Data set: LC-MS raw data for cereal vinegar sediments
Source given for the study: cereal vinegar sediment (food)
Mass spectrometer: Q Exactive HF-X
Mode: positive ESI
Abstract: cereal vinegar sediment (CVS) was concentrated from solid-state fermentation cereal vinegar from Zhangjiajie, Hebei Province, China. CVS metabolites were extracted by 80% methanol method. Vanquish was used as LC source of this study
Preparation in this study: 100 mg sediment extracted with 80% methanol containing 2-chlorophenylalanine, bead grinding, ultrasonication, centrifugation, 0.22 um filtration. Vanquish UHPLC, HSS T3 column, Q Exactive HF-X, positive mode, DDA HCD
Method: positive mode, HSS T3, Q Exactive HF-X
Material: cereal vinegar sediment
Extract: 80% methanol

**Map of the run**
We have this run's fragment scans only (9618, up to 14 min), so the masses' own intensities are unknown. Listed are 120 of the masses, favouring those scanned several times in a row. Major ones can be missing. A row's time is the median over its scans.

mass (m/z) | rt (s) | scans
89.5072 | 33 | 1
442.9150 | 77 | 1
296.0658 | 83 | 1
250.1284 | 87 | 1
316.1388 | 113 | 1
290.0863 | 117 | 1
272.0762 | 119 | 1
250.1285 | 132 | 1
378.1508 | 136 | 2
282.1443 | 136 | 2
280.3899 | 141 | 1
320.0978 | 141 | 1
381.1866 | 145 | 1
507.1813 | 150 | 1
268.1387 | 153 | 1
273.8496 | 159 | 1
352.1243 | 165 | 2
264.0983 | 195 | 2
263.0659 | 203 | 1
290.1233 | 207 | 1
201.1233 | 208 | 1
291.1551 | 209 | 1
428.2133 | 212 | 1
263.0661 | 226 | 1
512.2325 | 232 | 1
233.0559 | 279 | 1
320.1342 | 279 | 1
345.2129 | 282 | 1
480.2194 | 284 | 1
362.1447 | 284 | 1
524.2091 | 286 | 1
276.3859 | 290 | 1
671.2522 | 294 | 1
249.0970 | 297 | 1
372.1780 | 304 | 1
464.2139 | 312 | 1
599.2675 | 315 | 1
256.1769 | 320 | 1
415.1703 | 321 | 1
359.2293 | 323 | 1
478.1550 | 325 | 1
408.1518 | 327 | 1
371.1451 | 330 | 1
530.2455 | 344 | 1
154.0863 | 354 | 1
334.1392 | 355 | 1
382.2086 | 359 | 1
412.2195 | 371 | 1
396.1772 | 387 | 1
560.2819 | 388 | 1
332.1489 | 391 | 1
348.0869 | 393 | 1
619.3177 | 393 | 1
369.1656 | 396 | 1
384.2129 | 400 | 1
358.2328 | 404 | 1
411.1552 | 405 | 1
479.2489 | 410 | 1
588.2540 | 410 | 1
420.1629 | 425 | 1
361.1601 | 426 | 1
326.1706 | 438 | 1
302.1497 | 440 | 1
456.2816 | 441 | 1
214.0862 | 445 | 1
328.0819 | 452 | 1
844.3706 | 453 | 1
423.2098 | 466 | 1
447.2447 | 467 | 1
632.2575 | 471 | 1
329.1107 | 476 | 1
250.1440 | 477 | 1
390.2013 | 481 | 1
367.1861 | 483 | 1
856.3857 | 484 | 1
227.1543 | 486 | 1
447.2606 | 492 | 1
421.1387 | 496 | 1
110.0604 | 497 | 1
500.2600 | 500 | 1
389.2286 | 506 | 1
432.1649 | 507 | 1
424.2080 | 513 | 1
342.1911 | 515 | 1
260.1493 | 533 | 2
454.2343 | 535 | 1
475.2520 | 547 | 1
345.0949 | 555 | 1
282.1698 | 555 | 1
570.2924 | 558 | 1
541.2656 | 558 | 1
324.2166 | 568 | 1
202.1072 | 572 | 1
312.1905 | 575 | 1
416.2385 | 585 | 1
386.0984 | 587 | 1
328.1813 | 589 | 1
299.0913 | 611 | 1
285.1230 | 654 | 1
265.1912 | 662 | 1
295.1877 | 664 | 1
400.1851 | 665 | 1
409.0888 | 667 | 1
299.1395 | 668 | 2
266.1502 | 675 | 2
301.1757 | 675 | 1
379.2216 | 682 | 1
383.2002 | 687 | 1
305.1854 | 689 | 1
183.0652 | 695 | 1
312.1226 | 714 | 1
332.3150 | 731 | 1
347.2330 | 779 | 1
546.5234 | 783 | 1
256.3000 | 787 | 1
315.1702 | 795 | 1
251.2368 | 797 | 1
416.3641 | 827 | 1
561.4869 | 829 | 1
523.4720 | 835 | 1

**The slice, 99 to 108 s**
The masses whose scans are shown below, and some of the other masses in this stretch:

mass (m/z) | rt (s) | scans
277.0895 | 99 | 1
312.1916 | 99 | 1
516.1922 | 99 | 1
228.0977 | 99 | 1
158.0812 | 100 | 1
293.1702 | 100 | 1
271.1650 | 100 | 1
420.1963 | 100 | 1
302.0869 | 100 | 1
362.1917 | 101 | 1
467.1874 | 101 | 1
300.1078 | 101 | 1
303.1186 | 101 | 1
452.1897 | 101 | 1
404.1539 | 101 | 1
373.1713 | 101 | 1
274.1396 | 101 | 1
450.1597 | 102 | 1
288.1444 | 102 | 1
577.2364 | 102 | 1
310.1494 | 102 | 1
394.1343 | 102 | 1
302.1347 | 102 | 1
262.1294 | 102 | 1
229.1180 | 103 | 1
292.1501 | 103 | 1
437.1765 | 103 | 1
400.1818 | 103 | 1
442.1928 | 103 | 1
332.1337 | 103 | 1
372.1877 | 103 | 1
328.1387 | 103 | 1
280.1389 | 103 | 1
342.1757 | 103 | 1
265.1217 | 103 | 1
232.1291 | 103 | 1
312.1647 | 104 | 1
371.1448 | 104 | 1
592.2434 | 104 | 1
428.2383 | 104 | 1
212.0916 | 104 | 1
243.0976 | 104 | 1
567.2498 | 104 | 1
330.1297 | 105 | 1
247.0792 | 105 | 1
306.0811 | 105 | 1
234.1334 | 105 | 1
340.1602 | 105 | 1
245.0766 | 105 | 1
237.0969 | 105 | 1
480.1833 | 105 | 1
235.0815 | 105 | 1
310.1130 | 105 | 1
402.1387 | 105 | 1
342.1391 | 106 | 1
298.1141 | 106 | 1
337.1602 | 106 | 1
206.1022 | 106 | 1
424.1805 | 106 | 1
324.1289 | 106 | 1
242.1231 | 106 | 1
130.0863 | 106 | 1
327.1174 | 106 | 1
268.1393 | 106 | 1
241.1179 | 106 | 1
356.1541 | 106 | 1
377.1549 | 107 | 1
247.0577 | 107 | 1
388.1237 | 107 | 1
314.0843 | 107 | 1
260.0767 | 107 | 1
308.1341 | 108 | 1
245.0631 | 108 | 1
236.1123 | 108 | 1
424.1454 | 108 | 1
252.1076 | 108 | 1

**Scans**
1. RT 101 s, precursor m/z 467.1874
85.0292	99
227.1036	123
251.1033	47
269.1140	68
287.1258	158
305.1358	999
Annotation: Ion formula C18H31N2O12+; adduct and structure open.
Peaks: 85.0292 C4H5O2+ | 227.1036 C10H15N2O4+ | 251.1033 C12H15N2O4+ | 269.1140 C12H17N2O5+ | 287.1258 C12H19N2O6+ | 305.1358 C12H21N2O7+

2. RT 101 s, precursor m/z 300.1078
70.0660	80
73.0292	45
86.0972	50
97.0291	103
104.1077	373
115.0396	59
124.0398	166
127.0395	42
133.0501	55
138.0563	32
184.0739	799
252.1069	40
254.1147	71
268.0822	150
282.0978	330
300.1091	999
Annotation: C13H18NO7+ fits the precursor's mass; [M+H]+ of C13H17NO7. Structure not assigned.
Peaks: 70.0660 C4H8N+ | 73.0292 C3H5O2+ | 86.0972 C5H12N+ | 97.0291 C5H5O2+ | 104.1077 C5H14NO+ | 115.0396 C5H7O3+ | 124.0398 C6H6NO2+ | 127.0395 C6H7O3+ | 133.0501 C5H9O4+ | 138.0563 C7H8NO2+ | 268.0822 C12H14NO6+ (CH4O lost) | 282.0978 C13H16NO6+ (H2O lost) | 300.1091 C13H18NO7+ (precursor)

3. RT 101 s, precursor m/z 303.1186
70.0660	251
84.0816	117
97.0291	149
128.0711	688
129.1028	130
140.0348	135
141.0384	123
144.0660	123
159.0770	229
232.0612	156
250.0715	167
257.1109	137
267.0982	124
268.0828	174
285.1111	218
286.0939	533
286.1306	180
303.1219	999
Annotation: Ion formula C12H19N2O7+; adduct and structure open.
Peaks: 70.0660 C4H8N+ | 84.0816 C5H10N+ | 97.0291 C5H5O2+ | 128.0711 C6H10NO2+ | 129.1028 C6H13N2O+ | 140.0348 C6H6NO3+ | 144.0660 C6H10NO3+ | 159.0770 C6H11N2O3+ | 232.0612 C12H10NO4+ | 250.0715 C12H12NO5+ (2 H2O + NH3 lost) | 267.0982 C12H15N2O5+ (2 H2O lost) | 268.0828 C12H14NO6+ (H2O + NH3 lost) | 286.0939 C12H16NO7+ (NH3 lost) | 303.1219 C12H19N2O7+ (precursor)

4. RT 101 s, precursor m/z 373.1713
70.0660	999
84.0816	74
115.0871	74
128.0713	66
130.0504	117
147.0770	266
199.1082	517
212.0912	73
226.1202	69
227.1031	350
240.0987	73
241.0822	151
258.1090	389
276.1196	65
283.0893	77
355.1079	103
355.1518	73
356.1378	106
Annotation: Likely formula C15H24N4O7 ([M+H]+, ion C15H25N4O7+).
Peaks: 70.0660 C4H8N+ | 84.0816 C5H10N+ | 115.0871 C5H11N2O+ | 128.0713 C6H10NO2+ | 130.0504 C5H8NO3+ | 147.0770 C5H11N2O3+ | 199.1082 C9H15N2O3+ | 226.1202 C10H16N3O3+ | 227.1031 C10H15N2O4+ | 240.0987 C10H14N3O4+ | 241.0822 C10H13N2O5+ | 258.1090 C10H16N3O5+ | 276.1196 C10H18N3O6+ (C5H7NO lost)

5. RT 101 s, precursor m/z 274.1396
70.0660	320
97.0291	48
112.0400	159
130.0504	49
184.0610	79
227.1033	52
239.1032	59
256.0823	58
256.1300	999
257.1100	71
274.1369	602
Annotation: Ion formula C11H20N3O5+; adduct and structure open.
Peaks: 70.0660 C4H8N+ | 97.0291 C5H5O2+ | 112.0400 C5H6NO2+ | 130.0504 C5H8NO3+ | 184.0610 C8H10NO4+ (C3H10N2O lost) | 227.1033 C10H15N2O4+ (CH5NO lost) | 239.1032 C11H15N2O4+ (H2O + NH3 lost) | 256.1300 C11H18N3O4+ (H2O lost)

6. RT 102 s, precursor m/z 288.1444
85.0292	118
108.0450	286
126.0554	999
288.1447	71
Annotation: Ion formula C13H22NO6+; adduct and structure open.
Peaks: 85.0292 C4H5O2+ | 108.0450 C6H6NO+ | 126.0554 C6H8NO2+ | 288.1447 C13H22NO6+ (precursor)

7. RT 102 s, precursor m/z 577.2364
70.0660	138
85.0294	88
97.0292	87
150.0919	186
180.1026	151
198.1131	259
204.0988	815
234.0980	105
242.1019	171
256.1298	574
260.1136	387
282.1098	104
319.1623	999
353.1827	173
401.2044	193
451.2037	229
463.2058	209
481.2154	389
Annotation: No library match. No confident formula. Small ions: 150.0919 C9H12NO+, 97.0292 C5H5O2+, 85.0294 C4H5O2+, 70.0660 C4H8N+.

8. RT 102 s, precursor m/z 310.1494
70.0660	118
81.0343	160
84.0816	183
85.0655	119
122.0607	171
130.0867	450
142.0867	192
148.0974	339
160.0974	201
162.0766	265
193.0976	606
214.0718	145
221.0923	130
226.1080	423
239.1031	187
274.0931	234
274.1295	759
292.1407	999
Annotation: Likely formula C12H23NO8 ([M+H]+, ion C12H24NO8+). Class: Carboxylic acids and derivatives.
Peaks: 70.0660 C4H8N+ | 81.0343 C5H5O+ | 84.0816 C5H10N+ | 85.0655 C5H9O+ | 122.0607 C7H8NO+ | 130.0867 C6H12NO2+ | 142.0867 C7H12NO2+ | 148.0974 C6H14NO3+ | 160.0974 C7H14NO3+ | 162.0766 C6H12NO4+ | 214.0718 C9H12NO5+ | 226.1080 C11H16NO4+ | 274.1295 C12H20NO6+ (2 H2O lost) | 292.1407 C12H22NO7+ (H2O lost)

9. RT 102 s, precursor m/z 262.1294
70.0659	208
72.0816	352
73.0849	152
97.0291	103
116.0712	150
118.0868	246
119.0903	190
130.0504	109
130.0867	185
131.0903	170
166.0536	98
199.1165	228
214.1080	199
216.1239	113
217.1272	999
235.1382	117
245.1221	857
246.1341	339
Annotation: Ion formula probably C11H20NO6+. A better scan would help confirm this.

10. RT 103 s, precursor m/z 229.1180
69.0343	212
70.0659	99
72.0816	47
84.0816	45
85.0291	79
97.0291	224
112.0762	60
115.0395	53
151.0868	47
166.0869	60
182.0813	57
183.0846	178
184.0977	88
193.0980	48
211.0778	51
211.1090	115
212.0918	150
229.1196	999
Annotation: Ion formula C10H17N2O4+; adduct and structure open.
Peaks: 69.0343 C4H5O+ | 70.0659 C4H8N+ | 72.0816 C4H10N+ | 84.0816 C5H10N+ | 85.0291 C4H5O2+ | 97.0291 C5H5O2+ | 112.0762 C6H10NO+ | 115.0395 C5H7O3+ | 151.0868 C8H11N2O+ (C2H6O3 lost) | 166.0869 C9H12NO2+ (CH5NO2 lost) | 182.0813 C9H12NO3+ (CH5NO lost) | 184.0977 C9H14NO3+ (CH3NO lost) | 193.0980 C10H13N2O2+ (2 H2O lost) | 211.1090 C10H15N2O3+ (H2O lost) | 212.0918 C10H14NO4+ (NH3 lost) | 229.1196 C10H17N2O4+ (precursor)

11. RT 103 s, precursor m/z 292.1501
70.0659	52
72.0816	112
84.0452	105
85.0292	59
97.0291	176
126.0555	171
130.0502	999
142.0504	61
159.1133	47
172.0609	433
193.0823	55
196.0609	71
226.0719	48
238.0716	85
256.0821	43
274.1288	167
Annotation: Ion formula C11H22N3O6+; adduct and structure open. Another ion of the same compound would help confirm this.
Peaks: 70.0659 C4H8N+ | 72.0816 C4H10N+ | 84.0452 C4H6NO+ | 85.0292 C4H5O2+ | 97.0291 C5H5O2+ | 126.0555 C6H8NO2+ | 130.0502 C5H8NO3+ | 142.0504 C6H8NO3+ | 159.1133 C7H15N2O2+ | 172.0609 C7H10NO4+ | 193.0823 C6H13N2O5+ (C5H9NO lost) | 196.0609 C9H10NO4+

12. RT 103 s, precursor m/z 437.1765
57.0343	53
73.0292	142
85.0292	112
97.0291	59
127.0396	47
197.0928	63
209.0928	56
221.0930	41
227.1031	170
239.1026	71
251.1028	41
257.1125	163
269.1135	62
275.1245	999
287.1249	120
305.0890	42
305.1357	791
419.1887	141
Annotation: Ion formula probably C17H29N2O11+.
Peaks: 57.0343 C3H5O+ | 73.0292 C3H5O2+ | 85.0292 C4H5O2+ | 97.0291 C5H5O2+ | 127.0396 C6H7O3+ | 197.0928 C9H13N2O3+ | 209.0928 C10H13N2O3+ | 221.0930 C11H13N2O3+ | 227.1031 C10H15N2O4+ | 269.1135 C12H17N2O5+ | 275.1245 C11H19N2O6+ | 287.1249 C12H19N2O6+ | 305.0890 C12H17O9+ | 305.1357 C12H21N2O7+

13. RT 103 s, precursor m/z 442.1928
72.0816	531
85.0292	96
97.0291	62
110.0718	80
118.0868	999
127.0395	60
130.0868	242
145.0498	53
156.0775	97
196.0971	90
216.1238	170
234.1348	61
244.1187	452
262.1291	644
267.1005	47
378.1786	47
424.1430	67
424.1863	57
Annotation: Likely formula C17H31NO12 ([M+H]+, ion C17H32NO12+).
Peaks: 72.0816 C4H10N+ | 85.0292 C4H5O2+ | 97.0291 C5H5O2+ | 118.0868 C5H12NO2+ | 127.0395 C6H7O3+ | 130.0868 C6H12NO2+ | 145.0498 C6H9O4+ | 196.0971 C10H14NO3+ | 216.1238 C10H18NO4+ | 234.1348 C10H20NO5+ | 244.1187 C11H18NO5+ | 262.1291 C11H20NO6+ | 378.1786 C16H28NO9+ (CH2O2 + H2O lost)

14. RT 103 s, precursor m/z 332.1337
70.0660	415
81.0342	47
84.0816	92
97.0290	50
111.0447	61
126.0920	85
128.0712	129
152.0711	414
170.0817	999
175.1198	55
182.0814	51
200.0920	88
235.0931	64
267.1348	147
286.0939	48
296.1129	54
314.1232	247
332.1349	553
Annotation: Ion formula C14H22NO8+; adduct and structure open.
Peaks: 70.0660 C4H8N+ | 81.0342 C5H5O+ | 84.0816 C5H10N+ | 97.0290 C5H5O2+ | 111.0447 C6H7O2+ | 126.0920 C7H12NO+ | 128.0712 C6H10NO2+ | 152.0711 C8H10NO2+ | 170.0817 C8H12NO3+ | 182.0814 C9H12NO3+ | 200.0920 C9H14NO4+ | 286.0939 C12H16NO7+ (C2H6O lost) | 332.1349 C14H22NO8+ (precursor)

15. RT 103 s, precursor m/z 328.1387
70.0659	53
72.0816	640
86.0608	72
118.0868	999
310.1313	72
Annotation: Likely formula C15H21NO7 ([M+H]+, ion C15H22NO7+).
Peaks: 70.0659 C4H8N+ | 72.0816 C4H10N+ | 86.0608 C4H8NO+ | 118.0868 C5H12NO2+

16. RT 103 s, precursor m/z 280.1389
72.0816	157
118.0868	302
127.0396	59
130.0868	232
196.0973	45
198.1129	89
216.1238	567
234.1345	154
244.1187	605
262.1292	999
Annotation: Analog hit: a known compound | CC(C)CC(NC(C=O)C(O)C(O)C(O)CO)C(=O)O | [M+H]+ | delta -14.0157 | -CH2. (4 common, 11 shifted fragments) Formula C11H21NO7, [M+H]+. The formula is firmer than the structure.
Peaks: 72.0816 C4H10N+ | 118.0868 C5H12NO2+ | 127.0396 C6H7O3+ | 196.0973 C10H14NO3+ | 198.1129 C10H16NO3+ | 216.1238 C10H18NO4+ (CH2O2 + H2O lost) | 234.1345 C10H20NO5+ (CH2O2 lost) | 244.1187 C11H18NO5+ (2 H2O lost) | 262.1292 C11H20NO6+ (H2O lost)

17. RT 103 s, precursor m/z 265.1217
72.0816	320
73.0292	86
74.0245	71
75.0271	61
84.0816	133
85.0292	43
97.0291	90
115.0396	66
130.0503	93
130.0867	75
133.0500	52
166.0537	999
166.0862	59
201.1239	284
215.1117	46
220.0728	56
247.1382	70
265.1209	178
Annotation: Likely formula C10H20N2O4S ([M+H]+, ion C10H21N2O4S+).
Structure candidates for C10H20N2O4S [M+H]+, most likely first: CC(C)C(N)C(=O)NC(CC[S+](C)[O-])C(=O)O (34%) | not listed (66%)
Peaks: 72.0816 C4H10N+ | 73.0292 C3H5O2+ | 74.0245 C2H4NO2+ | 75.0271 C3H7S+ | 84.0816 C5H10N+ | 85.0292 C4H5O2+ | 97.0291 C5H5O2+ | 115.0396 C5H7O3+ | 130.0503 C5H8NO3+ | 130.0867 C6H12NO2+ | 133.0500 C5H9O4+ | 166.0537 C5H12NO3S+ (C5H9NO lost) | 166.0862 C9H12NO2+ | 201.1239 C9H17N2O3+ (CH4OS lost) | 265.1209 C10H21N2O4S+ (precursor)

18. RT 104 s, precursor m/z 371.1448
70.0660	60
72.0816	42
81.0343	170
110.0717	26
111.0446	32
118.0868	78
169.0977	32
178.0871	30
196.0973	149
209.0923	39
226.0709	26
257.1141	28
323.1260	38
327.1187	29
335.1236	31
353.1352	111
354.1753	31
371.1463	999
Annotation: Formula only (level 4): ion C16H23N2O8+; adduct uncertain.
Peaks: 70.0660 C4H8N+ | 72.0816 C4H10N+ | 81.0343 C5H5O+ | 111.0446 C6H7O2+ | 118.0868 C5H12NO2+ | 169.0977 C8H13N2O2+ | 178.0871 C10H12NO2+ | 196.0973 C10H14NO3+ | 209.0923 C10H13N2O3+ | 257.1141 C11H17N2O5+ | 323.1260 C15H19N2O6+ (CH4O2 lost) | 353.1352 C16H21N2O7+ (H2O lost) | 371.1463 C16H23N2O8+ (precursor)

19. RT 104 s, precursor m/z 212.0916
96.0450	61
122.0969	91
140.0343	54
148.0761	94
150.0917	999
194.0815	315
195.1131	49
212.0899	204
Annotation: Ion formula C10H14NO4+; adduct and structure open.
Peaks: 96.0450 C5H6NO+ | 122.0969 C8H12N+ (C2H2O4 lost) | 140.0343 C6H6NO3+ (C4H8O lost) | 148.0761 C9H10NO+ (CH2O2 + H2O lost) | 150.0917 C9H12NO+ (CH2O3 lost) | 194.0815 C10H12NO3+ (H2O lost)

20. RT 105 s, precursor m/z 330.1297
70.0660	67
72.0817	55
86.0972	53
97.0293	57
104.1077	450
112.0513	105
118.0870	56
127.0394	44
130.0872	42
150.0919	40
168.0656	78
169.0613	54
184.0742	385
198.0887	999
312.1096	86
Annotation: Level 4: C13H19N3O7 | [M+H]+.
Peaks: 70.0660 C4H8N+ | 72.0817 C4H10N+ | 86.0972 C5H12N+ | 97.0293 C5H5O2+ | 104.1077 C5H14NO+ | 112.0513 C4H6N3O+ | 118.0870 C5H12NO2+ | 127.0394 C6H7O3+ | 130.0872 C6H12NO2+ | 150.0919 C9H12NO+ | 168.0656 C8H10NO3+ | 169.0613 C7H9N2O3+ | 198.0887 C8H12N3O3+

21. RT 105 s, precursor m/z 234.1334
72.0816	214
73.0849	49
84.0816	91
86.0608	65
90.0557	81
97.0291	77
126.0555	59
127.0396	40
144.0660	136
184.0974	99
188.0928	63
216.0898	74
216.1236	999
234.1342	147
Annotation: Ion formula C10H20NO5+; adduct and structure open.
Peaks: 72.0816 C4H10N+ | 84.0816 C5H10N+ | 86.0608 C4H8NO+ | 90.0557 C3H8NO2+ | 97.0291 C5H5O2+ | 126.0555 C6H8NO2+ | 127.0396 C6H7O3+ | 144.0660 C6H10NO3+ (C4H10O2 lost) | 184.0974 C9H14NO3+ | 188.0928 C8H14NO4+ (C2H6O lost) | 216.1236 C10H18NO4+ (H2O lost) | 234.1342 C10H20NO5+ (precursor)

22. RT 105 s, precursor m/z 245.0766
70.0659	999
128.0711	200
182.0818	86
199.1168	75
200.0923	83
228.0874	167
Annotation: Ion formula probably C9H13N2O6+. This spectrum alone may not be enough to confirm it.
Structure candidates for C9H12N2O6 [M+H]+, most likely first: Pseudouridine, O=c1[nH]cc(C2OC(CO)C(O)C2O)c(=O)[nH]1 (41%) | 5-(3,4,5-trihydroxyoxan-2-yl)-1H-pyrimidine-2,4-dione, O=c1[nH]cc(C2OCC(O)C(O)C2O)c(=O)[nH]1 (4%) | not listed (55%)
Peaks: 70.0659 C4H8N+ | 128.0711 C6H10NO2+

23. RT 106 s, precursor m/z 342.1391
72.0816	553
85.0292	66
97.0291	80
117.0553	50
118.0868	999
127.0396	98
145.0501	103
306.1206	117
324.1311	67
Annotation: Ion formula C12H24NO10+; adduct and structure open. Class: Carboxylic acids and derivatives.
Peaks: 72.0816 C4H10N+ | 85.0292 C4H5O2+ | 97.0291 C5H5O2+ | 117.0553 C5H9O3+ | 118.0868 C5H12NO2+ | 127.0396 C6H7O3+ | 145.0501 C6H9O4+ | 306.1206 C12H20NO8+ (2 H2O lost) | 324.1311 C12H22NO9+ (H2O lost)

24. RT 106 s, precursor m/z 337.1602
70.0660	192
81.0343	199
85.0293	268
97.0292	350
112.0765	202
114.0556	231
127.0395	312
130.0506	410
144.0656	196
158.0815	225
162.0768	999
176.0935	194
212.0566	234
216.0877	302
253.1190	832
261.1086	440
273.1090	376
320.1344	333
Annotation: Likely formula C13H24N2O8 ([M+H]+, ion C13H25N2O8+).
Peaks: 70.0660 C4H8N+ | 81.0343 C5H5O+ | 85.0293 C4H5O2+ | 97.0292 C5H5O2+ | 112.0765 C6H10NO+ | 114.0556 C5H8NO2+ | 127.0395 C6H7O3+ | 130.0506 C5H8NO3+ | 144.0656 C6H10NO3+ | 158.0815 C7H12NO3+ | 162.0768 C6H12NO4+ | 176.0935 C7H14NO4+ | 216.0877 C9H14NO5+ | 253.1190 C12H17N2O4+ | 261.1086 C10H17N2O6+ (C3H8O2 lost) | 273.1090 C11H17N2O6+ | 320.1344 C13H22NO8+ (NH3 lost)

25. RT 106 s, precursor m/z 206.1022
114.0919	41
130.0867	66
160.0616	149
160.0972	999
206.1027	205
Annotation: Ion formula C8H16NO5+; adduct and structure open.
Peaks: 114.0919 C6H12NO+ (C2H4O4 lost) | 130.0867 C6H12NO2+ (C2H4O3 lost) | 160.0616 C6H10NO4+ (C2H6O lost) | 160.0972 C7H14NO3+ (CH2O2 lost) | 206.1027 C8H16NO5+ (precursor)

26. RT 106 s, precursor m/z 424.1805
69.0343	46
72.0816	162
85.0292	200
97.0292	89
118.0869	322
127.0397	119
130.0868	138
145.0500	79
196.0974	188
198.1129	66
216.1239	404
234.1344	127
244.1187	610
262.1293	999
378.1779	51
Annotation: Ion formula C17H30NO11+; adduct and structure open.
Peaks: 69.0343 C4H5O+ | 72.0816 C4H10N+ | 85.0292 C4H5O2+ | 97.0292 C5H5O2+ | 118.0869 C5H12NO2+ | 127.0397 C6H7O3+ | 130.0868 C6H12NO2+ | 145.0500 C6H9O4+ | 196.0974 C10H14NO3+ | 198.1129 C10H16NO3+ | 216.1239 C10H18NO4+ | 234.1344 C10H20NO5+ | 244.1187 C11H18NO5+ | 262.1293 C11H20NO6+ | 378.1779 C16H28NO9+ (CH2O2 lost)

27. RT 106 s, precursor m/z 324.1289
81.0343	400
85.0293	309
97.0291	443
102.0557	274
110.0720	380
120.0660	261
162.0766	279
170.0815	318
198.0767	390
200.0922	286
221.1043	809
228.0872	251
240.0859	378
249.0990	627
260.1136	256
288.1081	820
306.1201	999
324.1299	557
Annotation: Ion formula C12H22NO9+; adduct and structure open. Another ion of the same compound would help confirm this.
Peaks: 81.0343 C5H5O+ | 85.0293 C4H5O2+ | 97.0291 C5H5O2+ | 102.0557 C4H8NO2+ | 120.0660 C4H10NO3+ | 162.0766 C6H12NO4+ | 170.0815 C8H12NO3+ | 198.0767 C9H12NO4+ | 200.0922 C9H14NO4+ | 228.0872 C10H14NO5+ | 249.0990 C10H17O7+ (C2H5NO2 lost) | 260.1136 C11H18NO6+ (CH2O2 + H2O lost) | 288.1081 C12H18NO7+ (2 H2O lost) | 306.1201 C12H20NO8+ (H2O lost) | 324.1299 C12H22NO9+ (precursor)

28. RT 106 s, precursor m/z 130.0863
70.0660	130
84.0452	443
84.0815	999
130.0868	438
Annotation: Ion formula C6H12NO2+; adduct and structure open. Class: Carboxylic acids and derivatives.
Peaks: 70.0660 C4H8N+ (C2H4O2 lost) | 84.0452 C4H6NO+ (C2H6O lost) | 84.0815 C5H10N+ (CH2O2 lost) | 130.0868 C6H12NO2+ (precursor)

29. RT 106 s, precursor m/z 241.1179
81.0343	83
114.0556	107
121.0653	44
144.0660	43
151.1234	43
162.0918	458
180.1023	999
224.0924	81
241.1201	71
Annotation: Ion formula C11H17N2O4+; adduct and structure open.
Peaks: 81.0343 C5H5O+ | 114.0556 C5H8NO2+ | 121.0653 C8H9O+ | 144.0660 C6H10NO3+ (C5H7NO lost) | 151.1234 C9H15N2+ (C2H2O4 lost) | 162.0918 C10H12NO+ (CH5NO3 lost) | 180.1023 C10H14NO2+ (CH3NO2 lost) | 224.0924 C11H14NO4+ (NH3 lost) | 241.1201 C11H17N2O4+ (precursor)

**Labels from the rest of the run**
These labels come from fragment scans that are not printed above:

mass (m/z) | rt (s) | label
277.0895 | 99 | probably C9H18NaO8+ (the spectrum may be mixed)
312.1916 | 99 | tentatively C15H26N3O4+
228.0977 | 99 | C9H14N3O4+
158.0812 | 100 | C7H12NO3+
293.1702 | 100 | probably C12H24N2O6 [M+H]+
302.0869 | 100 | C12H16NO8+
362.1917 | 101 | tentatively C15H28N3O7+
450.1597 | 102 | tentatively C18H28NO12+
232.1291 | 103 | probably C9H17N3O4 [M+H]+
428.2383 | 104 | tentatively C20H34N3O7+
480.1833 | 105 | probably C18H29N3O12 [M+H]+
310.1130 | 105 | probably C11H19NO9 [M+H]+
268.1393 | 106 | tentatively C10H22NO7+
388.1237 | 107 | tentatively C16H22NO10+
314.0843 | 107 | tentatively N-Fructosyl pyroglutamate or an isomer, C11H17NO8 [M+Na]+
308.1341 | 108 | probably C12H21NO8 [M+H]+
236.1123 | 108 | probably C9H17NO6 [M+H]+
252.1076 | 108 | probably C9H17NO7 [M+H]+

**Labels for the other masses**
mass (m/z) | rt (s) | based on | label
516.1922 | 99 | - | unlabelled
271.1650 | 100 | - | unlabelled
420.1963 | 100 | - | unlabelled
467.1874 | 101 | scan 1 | C18H31N2O12+
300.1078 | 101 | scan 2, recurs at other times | probably C13H17NO7 [M+H]+ (perhaps background, or a peak's tail)
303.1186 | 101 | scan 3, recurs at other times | C12H19N2O7+ (perhaps background, or a peak's tail)
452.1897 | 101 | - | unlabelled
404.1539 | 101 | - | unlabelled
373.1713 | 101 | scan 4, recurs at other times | probably C15H24N4O7 [M+H]+ (perhaps background, or a peak's tail)
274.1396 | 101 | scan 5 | C11H20N3O5+
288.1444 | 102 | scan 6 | C13H22NO6+
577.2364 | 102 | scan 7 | unlabelled
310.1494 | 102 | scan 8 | probably C12H23NO8 [M+H]+
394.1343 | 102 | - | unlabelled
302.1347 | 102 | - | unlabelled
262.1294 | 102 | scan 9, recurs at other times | tentatively C11H20NO6+ (perhaps background, or a peak's tail)
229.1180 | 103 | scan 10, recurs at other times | C10H17N2O4+ (perhaps background, or a peak's tail)
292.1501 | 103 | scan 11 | probably C11H22N3O6+
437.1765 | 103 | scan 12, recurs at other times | tentatively C17H29N2O11+ (perhaps background, or a peak's tail)
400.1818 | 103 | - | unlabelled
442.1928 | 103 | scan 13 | probably C17H31NO12 [M+H]+
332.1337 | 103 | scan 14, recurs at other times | C14H22NO8+ (perhaps background, or a peak's tail)
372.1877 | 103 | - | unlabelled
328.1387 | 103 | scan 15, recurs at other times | probably C15H21NO7 [M+H]+ (perhaps background, or a peak's tail)
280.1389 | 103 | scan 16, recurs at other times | probably C11H21NO7 [M+H]+ (perhaps background, or a peak's tail)
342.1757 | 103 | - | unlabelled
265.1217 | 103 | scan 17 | probably C10H20N2O4S [M+H]+
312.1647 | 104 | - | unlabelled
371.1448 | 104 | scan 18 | C16H23N2O8+
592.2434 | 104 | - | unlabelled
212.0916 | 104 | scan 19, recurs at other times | C10H14NO4+ (perhaps background, or a peak's tail)
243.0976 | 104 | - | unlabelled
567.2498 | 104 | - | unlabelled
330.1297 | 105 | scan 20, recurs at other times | probably C13H19N3O7 [M+H]+ (perhaps background, or a peak's tail)
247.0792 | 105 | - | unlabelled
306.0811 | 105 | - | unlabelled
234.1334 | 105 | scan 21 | C10H20NO5+
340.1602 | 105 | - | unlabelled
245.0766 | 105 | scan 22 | tentatively C9H13N2O6+
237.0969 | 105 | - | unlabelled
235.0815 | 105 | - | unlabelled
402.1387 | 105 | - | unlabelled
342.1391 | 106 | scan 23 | C12H24NO10+
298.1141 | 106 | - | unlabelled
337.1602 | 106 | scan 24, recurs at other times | probably C13H24N2O8 [M+H]+ (perhaps background, or a peak's tail)
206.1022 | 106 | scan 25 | C8H16NO5+
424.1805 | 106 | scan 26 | C17H30NO11+
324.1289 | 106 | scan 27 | probably C12H22NO9+
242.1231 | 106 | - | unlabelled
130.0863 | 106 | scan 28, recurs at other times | C6H12NO2+ (perhaps background, or a peak's tail)
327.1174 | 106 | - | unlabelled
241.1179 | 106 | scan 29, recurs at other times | C11H17N2O4+ (perhaps background, or a peak's tail)
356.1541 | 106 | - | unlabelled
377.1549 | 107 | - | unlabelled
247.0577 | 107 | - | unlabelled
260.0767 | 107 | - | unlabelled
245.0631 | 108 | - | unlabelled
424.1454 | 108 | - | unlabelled